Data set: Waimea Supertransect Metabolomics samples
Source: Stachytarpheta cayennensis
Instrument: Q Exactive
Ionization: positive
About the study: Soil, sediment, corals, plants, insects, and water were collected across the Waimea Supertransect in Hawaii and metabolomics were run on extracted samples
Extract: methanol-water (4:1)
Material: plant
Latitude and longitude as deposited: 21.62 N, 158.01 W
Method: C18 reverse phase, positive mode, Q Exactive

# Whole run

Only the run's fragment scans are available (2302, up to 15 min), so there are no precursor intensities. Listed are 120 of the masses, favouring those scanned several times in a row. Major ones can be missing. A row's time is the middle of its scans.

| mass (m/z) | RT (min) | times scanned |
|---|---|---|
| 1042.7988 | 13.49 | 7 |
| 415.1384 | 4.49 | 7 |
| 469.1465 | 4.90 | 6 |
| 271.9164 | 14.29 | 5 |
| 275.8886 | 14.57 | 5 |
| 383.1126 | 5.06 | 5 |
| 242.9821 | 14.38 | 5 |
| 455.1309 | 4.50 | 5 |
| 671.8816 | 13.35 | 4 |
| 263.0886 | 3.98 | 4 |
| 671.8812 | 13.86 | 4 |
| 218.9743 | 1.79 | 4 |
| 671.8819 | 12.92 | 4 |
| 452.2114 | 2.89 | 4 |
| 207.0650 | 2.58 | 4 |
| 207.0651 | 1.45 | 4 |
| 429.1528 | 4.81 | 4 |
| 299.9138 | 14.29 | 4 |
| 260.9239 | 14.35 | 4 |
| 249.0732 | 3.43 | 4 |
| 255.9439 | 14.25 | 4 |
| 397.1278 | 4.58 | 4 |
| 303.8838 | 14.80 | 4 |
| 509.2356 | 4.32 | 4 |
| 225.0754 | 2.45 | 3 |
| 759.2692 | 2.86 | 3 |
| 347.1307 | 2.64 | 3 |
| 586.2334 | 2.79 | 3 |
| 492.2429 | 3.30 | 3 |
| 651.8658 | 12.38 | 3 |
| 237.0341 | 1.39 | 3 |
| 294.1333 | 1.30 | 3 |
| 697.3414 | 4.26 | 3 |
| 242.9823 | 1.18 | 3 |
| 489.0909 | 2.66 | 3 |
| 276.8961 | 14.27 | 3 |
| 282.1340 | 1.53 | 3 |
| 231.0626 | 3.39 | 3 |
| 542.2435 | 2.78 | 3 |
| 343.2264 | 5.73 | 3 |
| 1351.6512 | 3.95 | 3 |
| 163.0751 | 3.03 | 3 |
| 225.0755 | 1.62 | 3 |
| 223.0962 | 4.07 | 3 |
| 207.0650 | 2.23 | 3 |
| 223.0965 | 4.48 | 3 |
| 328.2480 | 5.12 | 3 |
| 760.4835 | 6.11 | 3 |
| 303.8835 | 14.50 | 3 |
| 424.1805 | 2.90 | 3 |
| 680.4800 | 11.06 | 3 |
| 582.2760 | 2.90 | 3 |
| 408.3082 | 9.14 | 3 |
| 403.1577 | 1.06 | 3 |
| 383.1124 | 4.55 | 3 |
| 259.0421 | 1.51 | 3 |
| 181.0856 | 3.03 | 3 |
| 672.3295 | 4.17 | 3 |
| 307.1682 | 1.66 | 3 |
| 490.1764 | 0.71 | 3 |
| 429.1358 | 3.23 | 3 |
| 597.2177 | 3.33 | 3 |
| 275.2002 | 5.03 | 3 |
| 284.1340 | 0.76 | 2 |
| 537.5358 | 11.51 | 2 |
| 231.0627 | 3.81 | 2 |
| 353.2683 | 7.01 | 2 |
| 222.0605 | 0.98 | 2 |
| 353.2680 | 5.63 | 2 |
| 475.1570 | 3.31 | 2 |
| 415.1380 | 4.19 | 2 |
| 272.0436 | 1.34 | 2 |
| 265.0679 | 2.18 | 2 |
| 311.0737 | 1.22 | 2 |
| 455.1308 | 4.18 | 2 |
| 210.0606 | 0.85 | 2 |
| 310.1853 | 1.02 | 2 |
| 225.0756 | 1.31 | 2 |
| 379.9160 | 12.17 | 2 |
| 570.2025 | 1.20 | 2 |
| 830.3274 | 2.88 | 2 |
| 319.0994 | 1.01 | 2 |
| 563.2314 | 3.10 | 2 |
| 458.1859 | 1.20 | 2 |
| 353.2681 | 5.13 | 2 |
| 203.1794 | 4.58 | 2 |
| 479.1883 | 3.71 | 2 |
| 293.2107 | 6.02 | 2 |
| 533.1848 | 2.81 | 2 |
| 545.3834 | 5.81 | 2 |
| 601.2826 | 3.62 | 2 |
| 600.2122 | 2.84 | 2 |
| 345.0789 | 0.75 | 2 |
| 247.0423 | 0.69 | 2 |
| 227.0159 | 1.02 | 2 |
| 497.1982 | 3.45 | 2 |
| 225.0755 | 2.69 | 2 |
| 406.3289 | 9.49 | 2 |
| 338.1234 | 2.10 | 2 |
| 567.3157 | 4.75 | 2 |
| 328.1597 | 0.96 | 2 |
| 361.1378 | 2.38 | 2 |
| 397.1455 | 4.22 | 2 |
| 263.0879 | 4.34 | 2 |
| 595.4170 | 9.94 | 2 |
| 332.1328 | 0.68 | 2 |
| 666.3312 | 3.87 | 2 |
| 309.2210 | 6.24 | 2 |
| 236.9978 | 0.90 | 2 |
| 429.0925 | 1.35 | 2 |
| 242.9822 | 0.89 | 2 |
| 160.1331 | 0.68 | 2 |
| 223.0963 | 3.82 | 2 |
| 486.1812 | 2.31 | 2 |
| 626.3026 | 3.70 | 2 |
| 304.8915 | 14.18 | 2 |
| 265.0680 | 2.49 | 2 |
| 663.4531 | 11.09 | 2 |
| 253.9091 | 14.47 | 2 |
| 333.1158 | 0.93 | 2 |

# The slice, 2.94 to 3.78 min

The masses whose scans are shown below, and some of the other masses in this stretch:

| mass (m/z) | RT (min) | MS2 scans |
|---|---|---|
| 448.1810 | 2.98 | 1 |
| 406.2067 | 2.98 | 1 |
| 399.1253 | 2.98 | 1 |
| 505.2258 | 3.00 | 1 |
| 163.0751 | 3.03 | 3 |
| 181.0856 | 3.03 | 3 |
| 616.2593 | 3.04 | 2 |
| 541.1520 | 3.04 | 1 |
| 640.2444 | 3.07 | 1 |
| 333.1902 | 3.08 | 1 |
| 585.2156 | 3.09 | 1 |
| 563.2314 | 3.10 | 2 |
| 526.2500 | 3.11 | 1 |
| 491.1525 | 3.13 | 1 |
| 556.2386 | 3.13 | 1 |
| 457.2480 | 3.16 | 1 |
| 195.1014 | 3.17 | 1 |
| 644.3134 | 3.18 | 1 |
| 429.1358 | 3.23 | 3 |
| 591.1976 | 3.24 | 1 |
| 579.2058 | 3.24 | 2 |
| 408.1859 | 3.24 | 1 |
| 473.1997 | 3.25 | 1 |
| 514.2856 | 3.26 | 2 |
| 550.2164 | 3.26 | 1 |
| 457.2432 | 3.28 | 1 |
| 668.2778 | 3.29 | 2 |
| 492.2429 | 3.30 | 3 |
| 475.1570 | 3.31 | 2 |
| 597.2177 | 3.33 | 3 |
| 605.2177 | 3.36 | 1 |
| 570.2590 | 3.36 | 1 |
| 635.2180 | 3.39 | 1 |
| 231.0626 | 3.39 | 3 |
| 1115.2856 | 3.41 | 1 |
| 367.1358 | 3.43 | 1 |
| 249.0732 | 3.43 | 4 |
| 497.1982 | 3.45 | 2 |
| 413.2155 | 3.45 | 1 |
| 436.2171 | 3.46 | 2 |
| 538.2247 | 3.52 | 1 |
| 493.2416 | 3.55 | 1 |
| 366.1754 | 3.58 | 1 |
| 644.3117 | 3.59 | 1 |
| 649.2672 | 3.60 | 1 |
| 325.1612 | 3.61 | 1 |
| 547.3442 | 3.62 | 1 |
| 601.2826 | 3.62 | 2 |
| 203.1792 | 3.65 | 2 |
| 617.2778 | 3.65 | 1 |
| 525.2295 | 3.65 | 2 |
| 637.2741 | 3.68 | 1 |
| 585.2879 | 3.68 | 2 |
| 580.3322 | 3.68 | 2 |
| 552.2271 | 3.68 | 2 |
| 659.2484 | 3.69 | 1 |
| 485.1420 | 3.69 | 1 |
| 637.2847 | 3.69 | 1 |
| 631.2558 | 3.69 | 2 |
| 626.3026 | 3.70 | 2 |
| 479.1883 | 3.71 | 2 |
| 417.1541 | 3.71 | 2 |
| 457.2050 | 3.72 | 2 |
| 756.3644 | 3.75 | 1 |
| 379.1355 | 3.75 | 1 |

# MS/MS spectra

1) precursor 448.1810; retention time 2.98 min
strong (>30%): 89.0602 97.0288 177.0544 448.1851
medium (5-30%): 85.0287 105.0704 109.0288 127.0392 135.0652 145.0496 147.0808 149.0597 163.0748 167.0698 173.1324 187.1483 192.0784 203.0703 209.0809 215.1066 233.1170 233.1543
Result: Ion C19H30NO11+, likely [M+NH4]+ of C19H26O11; structure open. Confidence 0.92.
Peaks:
85.0287: C4H5O2+
89.0602: C4H9O2+
97.0288: C5H5O2+
105.0704: C8H9+
109.0288: C6H5O2+
127.0392: C6H7O3+
135.0652: C5H11O4+
145.0496: C6H9O4+
147.0808: C10H11O+
149.0597: C9H9O2+
163.0748: C10H11O2+
167.0698: C9H11O3+
173.1324: C13H17+
177.0544: C10H9O3+
187.1483: C14H19+
192.0784: C11H12O3+•
203.0703: C12H11O3+
209.0809: C11H13O4+
215.1066: C14H15O2+
233.1170: C14H17O3+
233.1543: C15H21O2+
448.1851: precursor

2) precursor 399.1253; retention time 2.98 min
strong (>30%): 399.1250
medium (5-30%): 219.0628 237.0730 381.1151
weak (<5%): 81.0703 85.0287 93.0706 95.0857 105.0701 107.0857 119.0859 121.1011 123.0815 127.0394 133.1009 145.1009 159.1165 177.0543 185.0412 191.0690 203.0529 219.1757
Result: Ion C16H24NaO10+, likely [M+Na]+ of C16H24O10; structure open. Confidence 0.96.
Peaks:
81.0703: C6H9+
93.0706: C7H9+
95.0857: C7H11+
105.0701: C8H9+
107.0857: C8H11+
119.0859: C9H11+
121.1011: C9H13+
145.1009: C11H13+
159.1165: C12H15+
177.0543: C10H9O3+
185.0412: C6H10NaO5+
203.0529: C6H12NaO6+
219.0628: C10H12NaO4+
237.0730: C10H14NaO5+
381.1151: C16H22NaO9+ (loss of H2O)
399.1250: precursor

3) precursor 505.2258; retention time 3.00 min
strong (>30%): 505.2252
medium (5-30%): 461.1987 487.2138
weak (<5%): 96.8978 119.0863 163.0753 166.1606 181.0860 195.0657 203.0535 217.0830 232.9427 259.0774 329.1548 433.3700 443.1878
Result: No confident formula. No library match.

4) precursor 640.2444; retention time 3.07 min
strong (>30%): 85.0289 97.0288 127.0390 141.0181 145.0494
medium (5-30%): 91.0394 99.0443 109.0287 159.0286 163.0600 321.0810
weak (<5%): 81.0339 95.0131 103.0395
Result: Ion C26H42NO17+, likely [M+NH4]+ of C26H38O17; structure open. Confidence 0.99. Likely class: Organooxygen compounds.
Peaks:
85.0289: C4H5O2+
91.0394: C3H7O3+
97.0288: C5H5O2+
99.0443: C5H7O2+
109.0287: C6H5O2+
127.0390: C6H7O3+
141.0181: C6H5O4+
145.0494: C6H9O4+
159.0286: C6H7O5+
163.0600: C6H11O5+
321.0810: C12H17O10+

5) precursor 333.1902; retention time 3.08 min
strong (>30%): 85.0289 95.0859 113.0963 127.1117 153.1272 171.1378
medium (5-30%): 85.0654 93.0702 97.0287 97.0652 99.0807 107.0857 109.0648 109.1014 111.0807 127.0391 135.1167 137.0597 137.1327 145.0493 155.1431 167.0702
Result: The ion is C16H29O7+. Confidence 1.00.
Peaks:
85.0289: C4H5O2+
85.0654: C5H9O+
93.0702: C7H9+
95.0859: C7H11+
97.0287: C5H5O2+
97.0652: C6H9O+
99.0807: C6H11O+
107.0857: C8H11+
109.0648: C7H9O+
109.1014: C8H13+
111.0807: C7H11O+
113.0963: C7H13O+
127.0391: C6H7O3+
127.1117: C8H15O+
135.1167: C10H15+
137.0597: C8H9O2+
137.1327: C10H17+
145.0493: C6H9O4+
153.1272: C10H17O+
155.1431: C10H19O+
167.0702: C9H11O3+
171.1378: C10H19O2+

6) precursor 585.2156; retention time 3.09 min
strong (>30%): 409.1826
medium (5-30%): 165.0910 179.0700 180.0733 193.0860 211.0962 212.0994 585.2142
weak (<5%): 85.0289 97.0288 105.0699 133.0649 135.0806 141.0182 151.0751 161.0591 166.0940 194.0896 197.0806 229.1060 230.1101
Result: The ion is C25H38NaO14+. Another ion of the same compound would help confirm this. Confidence 0.96.
Peaks:
165.0910: C10H13O2+
179.0700: C10H11O3+
193.0860: C11H13O3+
211.0962: C11H15O4+
409.1826: C19H30NaO8+
585.2142: precursor

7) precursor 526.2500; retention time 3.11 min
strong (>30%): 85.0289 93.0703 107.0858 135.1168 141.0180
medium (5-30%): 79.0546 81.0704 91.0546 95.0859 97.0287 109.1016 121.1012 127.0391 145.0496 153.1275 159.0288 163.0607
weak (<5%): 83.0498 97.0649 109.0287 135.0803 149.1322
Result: Ion C22H40NO13+, likely [M+NH4]+ of C22H36O13; structure open. Confidence 0.97.
Peaks:
79.0546: C6H7+
81.0704: C6H9+
85.0289: C4H5O2+
91.0546: C7H7+
93.0703: C7H9+
95.0859: C7H11+
97.0287: C5H5O2+
107.0858: C8H11+
109.0287: C6H5O2+
109.1016: C8H13+
121.1012: C9H13+
127.0391: C6H7O3+
135.0803: C9H11O+
135.1168: C10H15+
141.0180: C6H5O4+
145.0496: C6H9O4+
149.1322: C11H17+
153.1275: C10H17O+
159.0288: C6H7O5+
163.0607: C6H11O5+

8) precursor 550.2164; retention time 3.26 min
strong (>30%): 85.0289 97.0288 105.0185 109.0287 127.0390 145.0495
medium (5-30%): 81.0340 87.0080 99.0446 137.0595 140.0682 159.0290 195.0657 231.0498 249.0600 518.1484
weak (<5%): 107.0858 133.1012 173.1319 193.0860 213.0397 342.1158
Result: Low-mass fragments fit 159.0290 C6H7O5+, 145.0495 C6H9O4+, 127.0390 C6H7O3+, 109.0287 C6H5O2+, 105.0185 C3H5O4+, 99.0446 C5H7O2+, 97.0288 C5H5O2+, 87.0080 C3H3O3+, 85.0289 C4H5O2+, 81.0340 C5H5O+. No confident formula. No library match.

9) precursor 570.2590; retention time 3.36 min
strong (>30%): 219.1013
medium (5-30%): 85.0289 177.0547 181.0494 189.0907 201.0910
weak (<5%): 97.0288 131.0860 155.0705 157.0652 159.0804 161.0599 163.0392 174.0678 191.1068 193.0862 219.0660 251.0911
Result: Low-mass fragments fit 85.0289 C4H5O2+. Ranked ion formulas (unconfirmed): C33H36N3O6+, score 0.29. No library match.

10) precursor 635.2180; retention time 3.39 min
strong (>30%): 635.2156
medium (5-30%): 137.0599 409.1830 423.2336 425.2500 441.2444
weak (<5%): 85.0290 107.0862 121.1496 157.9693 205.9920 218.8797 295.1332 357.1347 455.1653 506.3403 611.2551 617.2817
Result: Low-mass fragments fit 137.0599 C8H9O2+, 85.0290 C4H5O2+. No confident formula. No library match.

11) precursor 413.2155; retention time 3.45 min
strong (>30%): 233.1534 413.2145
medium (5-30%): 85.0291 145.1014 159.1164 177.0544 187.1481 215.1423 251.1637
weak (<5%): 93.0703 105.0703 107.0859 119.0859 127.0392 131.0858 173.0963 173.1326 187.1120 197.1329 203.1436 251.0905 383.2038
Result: Mass differences fit C6H10O5 to 251.1637, C6H12O6 to 233.1534. Ranked ion formulas (unconfirmed): C21H33O8+, score 0.72. If right, neutral C21H32O8, [M+H]+. Assuming C21H33O8+: assigned product ions: 251.1637 C15H23O3+, 251.0905 C13H15O5+, 233.1534 C15H21O2+, 215.1423 C15H19O+, 197.1329 C15H17+, 187.1481 C14H19+, 187.1120 C13H15O+, 177.0544 C10H9O3+, 173.1326 C13H17+, 173.0963 C12H13O+, 159.1164 C12H15+, 145.1014 C11H13+, 131.0858 C10H11+, 127.0392 C6H7O3+, 119.0859 C9H11+, 105.0703 C8H9+, 93.0703 C7H9+, 85.0291 C4H5O2+. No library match. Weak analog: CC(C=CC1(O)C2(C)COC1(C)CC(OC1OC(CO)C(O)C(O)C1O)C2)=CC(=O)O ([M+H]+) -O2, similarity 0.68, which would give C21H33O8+.

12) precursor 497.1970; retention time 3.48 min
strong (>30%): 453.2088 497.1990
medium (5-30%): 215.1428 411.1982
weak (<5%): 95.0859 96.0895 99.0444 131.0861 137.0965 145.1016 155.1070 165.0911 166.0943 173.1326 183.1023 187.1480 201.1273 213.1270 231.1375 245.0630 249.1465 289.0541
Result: Best ion formula, uncertain: C22H34NaO11+. This scan alone may not settle the call. Confidence 0.75.
Peaks:
95.0859: C7H11+
99.0444: C5H7O2+
137.0965: C9H13O+
155.1070: C9H15O2+
165.0911: C10H13O2+
187.1480: C14H19+
201.1273: C14H17O+
213.1270: C15H17O+
215.1428: C15H19O+
231.1375: C15H19O2+
249.1465: C13H22NaO3+
289.0541: C9H14NaO9+
411.1982: C19H32NaO8+ (loss of C3H2O3)
453.2088: C21H34NaO9+ (loss of CO2)
497.1990: precursor

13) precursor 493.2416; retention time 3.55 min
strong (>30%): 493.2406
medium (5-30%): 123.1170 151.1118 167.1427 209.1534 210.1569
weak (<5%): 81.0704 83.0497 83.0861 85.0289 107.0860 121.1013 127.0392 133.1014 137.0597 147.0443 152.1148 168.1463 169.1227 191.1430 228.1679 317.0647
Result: Low-mass fragments fit 169.1227 C10H17O2+, 167.1427 C11H19O+, 151.1118 C10H15O+, 133.1014 C10H13+, 127.0392 C6H7O3+, 123.1170 C9H15+, 121.1013 C9H13+, 107.0860 C8H11+, 85.0289 C4H5O2+, 83.0861 C6H11+, 83.0497 C5H7O+, 81.0704 C6H9+. No confident formula. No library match.

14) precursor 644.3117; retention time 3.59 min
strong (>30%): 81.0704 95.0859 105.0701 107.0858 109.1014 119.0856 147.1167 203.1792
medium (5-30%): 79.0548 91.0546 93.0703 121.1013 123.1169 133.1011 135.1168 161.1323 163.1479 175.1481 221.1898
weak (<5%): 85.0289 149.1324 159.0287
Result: Best ion formula, uncertain: C27H50NO16+. Another ion of the same compound would help confirm this. Confidence 0.65.
Peaks:
79.0548: C6H7+
81.0704: C6H9+
85.0289: C4H5O2+
91.0546: C7H7+
93.0703: C7H9+
95.0859: C7H11+
105.0701: C8H9+
107.0858: C8H11+
109.1014: C8H13+
119.0856: C9H11+
121.1013: C9H13+
123.1169: C9H15+
133.1011: C10H13+
135.1168: C10H15+
147.1167: C11H15+
161.1323: C12H17+
163.1479: C12H19+
175.1481: C13H19+
203.1792: C15H23+
221.1898: C15H25O+

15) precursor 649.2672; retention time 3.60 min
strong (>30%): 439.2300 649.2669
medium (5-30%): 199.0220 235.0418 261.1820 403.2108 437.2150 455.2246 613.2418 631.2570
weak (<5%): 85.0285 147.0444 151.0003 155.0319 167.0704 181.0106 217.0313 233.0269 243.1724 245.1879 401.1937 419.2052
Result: Ion C27H46NaO16+, likely [M+Na]+ of C27H46O16; structure open. Confidence 0.70.
Peaks:
85.0285: C4H5O2+
147.0444: C9H7O2+
151.0003: C5H4NaO4+
155.0319: C5H8NaO4+
167.0704: C9H11O3+
181.0106: C6H6NaO5+
199.0220: C6H8NaO6+
217.0313: C6H10NaO7+
233.0269: C6H10NaO8+
235.0418: C6H12NaO8+
243.1724: C15H24NaO+
245.1879: C15H26NaO+
261.1820: C15H26NaO2+
419.2052: C21H32NaO7+
437.2150: C21H34NaO8+
439.2300: C21H36NaO8+
455.2246: C21H36NaO9+
631.2570: C27H44NaO15+ (loss of H2O)
649.2669: precursor

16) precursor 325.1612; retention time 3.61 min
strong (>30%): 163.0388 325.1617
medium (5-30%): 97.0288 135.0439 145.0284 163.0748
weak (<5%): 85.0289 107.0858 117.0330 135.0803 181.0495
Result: Best ion formula, uncertain: C15H26NaO6+. Another ion of the same compound would help confirm this. Confidence 0.53.
Peaks:
97.0288: C5H5O2+
107.0858: C8H11+
135.0439: C8H7O2+
145.0284: C9H5O2+
163.0388: C9H7O3+
163.0748: C10H11O2+
325.1617: precursor

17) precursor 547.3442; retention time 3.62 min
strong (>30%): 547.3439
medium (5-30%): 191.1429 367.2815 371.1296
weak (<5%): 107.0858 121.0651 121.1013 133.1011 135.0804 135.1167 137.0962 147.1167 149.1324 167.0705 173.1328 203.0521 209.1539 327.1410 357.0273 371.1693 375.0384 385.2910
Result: Best ion formula, uncertain: C26H52NaO10+. This scan alone may not settle the call. Confidence 0.77.
Peaks:
107.0858: C8H11+
121.0651: C8H9O+
121.1013: C9H13+
133.1011: C10H13+
135.0804: C9H11O+
135.1167: C10H15+
137.0962: C9H13O+
147.1167: C11H15+
149.1324: C11H17+
167.0705: C9H11O3+
173.1328: C13H17+
191.1429: C13H19O+
203.0521: C6H12NaO6+
209.1539: C13H21O2+
367.2815: C20H40NaO4+
547.3439: precursor

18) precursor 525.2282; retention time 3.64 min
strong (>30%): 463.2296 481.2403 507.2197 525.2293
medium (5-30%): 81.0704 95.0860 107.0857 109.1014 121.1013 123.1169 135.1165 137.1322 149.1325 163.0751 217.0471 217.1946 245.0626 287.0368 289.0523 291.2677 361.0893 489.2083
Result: Ion C24H38NaO11+, likely [M+Na]+ of C24H38O11; structure open. This scan alone may not settle the call. Confidence 0.92.
Peaks:
81.0704: C6H9+
95.0860: C7H11+
107.0857: C8H11+
109.1014: C8H13+
121.1013: C9H13+
123.1169: C9H15+
135.1165: C10H15+
137.1322: C10H17+
149.1325: C11H17+
163.0751: C10H11O2+
217.0471: C10H10NaO4+
217.1946: C16H25+
245.0626: C8H14NaO7+
287.0368: C9H12NaO9+
289.0523: C9H14NaO9+
291.2677: C20H35O+
463.2296: C23H36NaO8+ (loss of CH2O3)
481.2403: C23H38NaO9+ (loss of CO2)
507.2197: C24H36NaO10+ (loss of H2O)
525.2293: precursor

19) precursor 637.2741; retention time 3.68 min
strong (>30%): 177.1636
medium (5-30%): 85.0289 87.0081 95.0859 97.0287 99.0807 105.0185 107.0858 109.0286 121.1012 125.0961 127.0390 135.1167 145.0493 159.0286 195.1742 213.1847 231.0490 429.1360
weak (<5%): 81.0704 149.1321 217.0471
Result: Low-mass fragments fit 135.1167 C10H15+, 127.0390 C6H7O3+, 125.0961 C8H13O+, 121.1012 C9H13+, 109.0286 C6H5O2+, 107.0858 C8H11+, 105.0185 C3H5O4+, 99.0807 C6H11O+, 97.0287 C5H5O2+, 95.0859 C7H11+, 87.0081 C3H3O3+, 85.0289 C4H5O2+. Ranked ion formulas (unconfirmed): C25H51O14P2+, score 0.18. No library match.

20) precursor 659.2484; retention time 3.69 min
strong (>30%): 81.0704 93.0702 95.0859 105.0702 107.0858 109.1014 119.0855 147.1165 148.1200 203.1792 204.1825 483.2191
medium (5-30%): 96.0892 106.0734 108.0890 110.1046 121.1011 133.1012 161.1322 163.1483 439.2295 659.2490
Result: Ion C28H44NaO16+, likely [M+Na]+ of C28H44O16; structure open. Another ion of the same compound would help confirm this. Confidence 0.73.
Peaks:
81.0704: C6H9+
93.0702: C7H9+
95.0859: C7H11+
105.0702: C8H9+
107.0858: C8H11+
109.1014: C8H13+
119.0855: C9H11+
121.1011: C9H13+
133.1012: C10H13+
147.1165: C11H15+
161.1322: C12H17+
163.1483: C12H19+
203.1792: C15H23+
439.2295: C21H36NaO8+
483.2191: C22H36NaO10+
659.2490: precursor

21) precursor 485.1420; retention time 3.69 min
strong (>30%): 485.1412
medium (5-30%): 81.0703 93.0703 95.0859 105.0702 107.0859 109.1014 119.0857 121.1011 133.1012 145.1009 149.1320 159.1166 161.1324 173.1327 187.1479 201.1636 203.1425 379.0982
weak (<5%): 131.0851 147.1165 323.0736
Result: Low-mass fragments fit 173.1327 C13H17+, 161.1324 C12H17+, 159.1166 C12H15+, 149.1320 C11H17+, 147.1165 C11H15+, 145.1009 C11H13+, 133.1012 C10H13+, 131.0851 C10H11+, 121.1011 C9H13+, 119.0857 C9H11+, 109.1014 C8H13+, 107.0859 C8H11+, 105.0702 C8H9+, 95.0859 C7H11+, 93.0703 C7H9+, 81.0703 C6H9+. Ranked ion formulas (unconfirmed): C17H29N2O12S+, score 0.23; C25H25O10+, score 0.13. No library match. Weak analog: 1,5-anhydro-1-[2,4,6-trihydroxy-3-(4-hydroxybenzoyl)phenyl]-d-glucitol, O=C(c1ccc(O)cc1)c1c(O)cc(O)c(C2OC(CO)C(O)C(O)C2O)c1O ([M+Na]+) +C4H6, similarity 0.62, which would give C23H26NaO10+.

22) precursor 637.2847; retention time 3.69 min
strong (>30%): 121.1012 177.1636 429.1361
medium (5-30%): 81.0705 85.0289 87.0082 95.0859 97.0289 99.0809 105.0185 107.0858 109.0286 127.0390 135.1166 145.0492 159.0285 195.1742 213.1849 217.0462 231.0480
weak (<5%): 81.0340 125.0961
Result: Low-mass fragments fit 135.1166 C10H15+, 127.0390 C6H7O3+, 121.1012 C9H13+, 109.0286 C6H5O2+, 107.0858 C8H11+, 105.0185 C3H5O4+, 99.0809 C6H11O+, 97.0289 C5H5O2+, 95.0859 C7H11+, 87.0082 C3H3O3+, 85.0289 C4H5O2+. No confident formula. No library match.

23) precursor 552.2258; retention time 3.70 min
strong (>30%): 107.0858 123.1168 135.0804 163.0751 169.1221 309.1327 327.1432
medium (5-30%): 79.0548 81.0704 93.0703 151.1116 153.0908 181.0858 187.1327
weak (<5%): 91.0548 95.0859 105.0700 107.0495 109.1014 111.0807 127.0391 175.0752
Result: Ion C23H38NO14+, likely [M+NH4]+ of C23H34O14; structure open. Confidence 0.81.
Peaks:
79.0548: C6H7+
81.0704: C6H9+
93.0703: C7H9+
95.0859: C7H11+
107.0495: C7H7O+
107.0858: C8H11+
123.1168: C9H15+
135.0804: C9H11O+
151.1116: C10H15O+
153.0908: C9H13O2+
163.0751: C10H11O2+
169.1221: C10H17O2+
181.0858: C10H13O3+
187.1327: C10H19O3+
309.1327: C16H21O6+
327.1432: C16H23O7+

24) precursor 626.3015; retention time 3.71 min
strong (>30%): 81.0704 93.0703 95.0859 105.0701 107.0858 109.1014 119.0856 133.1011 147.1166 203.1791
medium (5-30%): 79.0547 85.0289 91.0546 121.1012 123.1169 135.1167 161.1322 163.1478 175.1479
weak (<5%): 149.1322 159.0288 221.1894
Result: Ion C27H48NO15+, likely [M+NH4]+ of C27H44O15; structure open. Confidence 0.77.
Peaks:
79.0547: C6H7+
81.0704: C6H9+
85.0289: C4H5O2+
91.0546: C7H7+
93.0703: C7H9+
95.0859: C7H11+
105.0701: C8H9+
107.0858: C8H11+
109.1014: C8H13+
119.0856: C9H11+
121.1012: C9H13+
123.1169: C9H15+
133.1011: C10H13+
135.1167: C10H15+
147.1166: C11H15+
161.1322: C12H17+
163.1478: C12H19+
175.1479: C13H19+
203.1791: C15H23+
221.1894: C15H25O+

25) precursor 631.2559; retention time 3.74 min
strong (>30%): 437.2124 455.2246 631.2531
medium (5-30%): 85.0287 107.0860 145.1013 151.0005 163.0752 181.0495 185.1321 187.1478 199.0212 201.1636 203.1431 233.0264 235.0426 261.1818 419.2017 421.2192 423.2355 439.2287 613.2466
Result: Comes out with scan 24, and the two masses fit one molecule, C27H44O15, as [M+NH4]+ there and [M+Na]+ here. Going by this scan only: Mass differences fit H2O to 613.2466, C6H8O6 to 455.2246. Low-mass fragments fit 145.1013 C11H13+, 107.0860 C8H11+, 85.0287 C4H5O2+. Ranked ion formulas (unconfirmed): C24H43N2O17+, score 0.30. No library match.

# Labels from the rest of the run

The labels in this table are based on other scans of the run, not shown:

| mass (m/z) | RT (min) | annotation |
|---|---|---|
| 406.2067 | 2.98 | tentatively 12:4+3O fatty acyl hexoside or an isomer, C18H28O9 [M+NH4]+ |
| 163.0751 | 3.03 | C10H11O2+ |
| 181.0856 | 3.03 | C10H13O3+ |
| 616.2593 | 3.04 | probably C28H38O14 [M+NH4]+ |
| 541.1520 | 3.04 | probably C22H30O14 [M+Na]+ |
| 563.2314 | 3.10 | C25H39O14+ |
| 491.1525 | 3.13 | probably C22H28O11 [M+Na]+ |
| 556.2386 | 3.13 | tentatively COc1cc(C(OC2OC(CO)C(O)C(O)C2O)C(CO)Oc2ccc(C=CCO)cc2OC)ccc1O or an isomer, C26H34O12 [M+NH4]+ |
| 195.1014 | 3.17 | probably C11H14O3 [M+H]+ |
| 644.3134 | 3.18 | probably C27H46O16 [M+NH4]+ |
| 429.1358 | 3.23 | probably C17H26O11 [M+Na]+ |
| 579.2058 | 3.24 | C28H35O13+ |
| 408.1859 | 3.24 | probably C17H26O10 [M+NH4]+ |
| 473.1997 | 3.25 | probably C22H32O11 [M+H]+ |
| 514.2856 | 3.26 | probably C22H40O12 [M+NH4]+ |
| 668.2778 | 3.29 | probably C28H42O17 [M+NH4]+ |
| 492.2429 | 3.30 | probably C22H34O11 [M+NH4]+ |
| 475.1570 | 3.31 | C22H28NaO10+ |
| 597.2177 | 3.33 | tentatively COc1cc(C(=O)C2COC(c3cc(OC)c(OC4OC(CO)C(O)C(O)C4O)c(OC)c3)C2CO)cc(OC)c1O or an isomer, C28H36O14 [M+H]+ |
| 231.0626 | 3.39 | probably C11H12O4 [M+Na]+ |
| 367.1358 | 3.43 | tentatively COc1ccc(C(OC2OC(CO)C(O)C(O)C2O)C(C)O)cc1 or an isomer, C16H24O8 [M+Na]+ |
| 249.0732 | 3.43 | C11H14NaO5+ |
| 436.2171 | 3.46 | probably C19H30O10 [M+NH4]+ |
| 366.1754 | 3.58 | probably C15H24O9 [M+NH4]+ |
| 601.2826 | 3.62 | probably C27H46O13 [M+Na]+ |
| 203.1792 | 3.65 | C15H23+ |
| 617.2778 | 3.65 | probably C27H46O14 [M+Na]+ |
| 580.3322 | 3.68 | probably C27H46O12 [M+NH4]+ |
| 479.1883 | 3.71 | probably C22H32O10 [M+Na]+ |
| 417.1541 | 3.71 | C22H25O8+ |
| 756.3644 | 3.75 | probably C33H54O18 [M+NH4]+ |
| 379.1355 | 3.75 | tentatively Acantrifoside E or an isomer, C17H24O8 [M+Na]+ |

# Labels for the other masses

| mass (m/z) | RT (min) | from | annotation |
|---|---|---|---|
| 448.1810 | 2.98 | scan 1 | probably C19H26O11 [M+NH4]+ |
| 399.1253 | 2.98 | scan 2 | probably C16H24O10 [M+Na]+ |
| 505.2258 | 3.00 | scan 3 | unassigned |
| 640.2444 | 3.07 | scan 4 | probably C26H38O17 [M+NH4]+ |
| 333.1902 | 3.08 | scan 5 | C16H29O7+ |
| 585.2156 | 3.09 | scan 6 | probably C25H38NaO14+ |
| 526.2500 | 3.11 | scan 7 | probably C22H36O13 [M+NH4]+ |
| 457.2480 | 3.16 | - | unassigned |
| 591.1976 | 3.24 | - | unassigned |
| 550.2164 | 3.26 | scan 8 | unassigned |
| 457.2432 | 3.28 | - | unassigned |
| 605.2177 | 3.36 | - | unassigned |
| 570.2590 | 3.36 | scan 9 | unassigned |
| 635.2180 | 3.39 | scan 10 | unassigned |
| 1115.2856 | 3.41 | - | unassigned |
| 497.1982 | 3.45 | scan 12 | tentatively C22H34NaO11+ |
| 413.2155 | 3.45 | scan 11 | unassigned |
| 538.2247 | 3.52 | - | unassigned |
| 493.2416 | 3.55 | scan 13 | unassigned |
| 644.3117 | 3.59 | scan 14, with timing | probably [M+NH4]+ of the molecule that gives 649.2672 (C27H46O16) |
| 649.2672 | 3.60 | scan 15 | probably C27H46O16 [M+Na]+ |
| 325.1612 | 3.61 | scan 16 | tentatively C15H26NaO6+ |
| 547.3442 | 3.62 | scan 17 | tentatively C26H52NaO10+ |
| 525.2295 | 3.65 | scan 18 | probably C24H38O11 [M+Na]+ |
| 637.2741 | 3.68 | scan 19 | unassigned |
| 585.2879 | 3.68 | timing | probably [M+Na]+ of the molecule that gives 580.3322 (C27H46O12) |
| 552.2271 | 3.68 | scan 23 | probably C23H34O14 [M+NH4]+ |
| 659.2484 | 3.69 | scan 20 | probably C28H44O16 [M+Na]+ |
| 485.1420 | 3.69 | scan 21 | unassigned |
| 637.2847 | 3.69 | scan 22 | unassigned |
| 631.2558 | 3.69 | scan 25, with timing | probably [M+Na]+ of the molecule that gives 626.3026 (C27H44O15) |
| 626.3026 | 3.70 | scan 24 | probably C27H44O15 [M+NH4]+ |
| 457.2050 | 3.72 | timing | probably [M+H]+ of the molecule that gives 479.1883 (C22H32O10) |

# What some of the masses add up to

- At 3.60 min, 2 masses probably come from one molecule, C27H46O16: 649.2672 [M+Na]+ and 644.3117 [M+NH4]+.
- At 3.68 min, 2 masses probably come from one molecule, C27H46O12: 580.3322 [M+NH4]+ and 585.2879 [M+Na]+.
- At 3.70 min, 2 masses probably come from one molecule, C27H44O15: 626.3026 [M+NH4]+ and 631.2558 [M+Na]+.
- At 3.71 min, 2 masses probably come from one molecule, C22H32O10: 479.1883 [M+Na]+ and 457.2050 [M+H]+.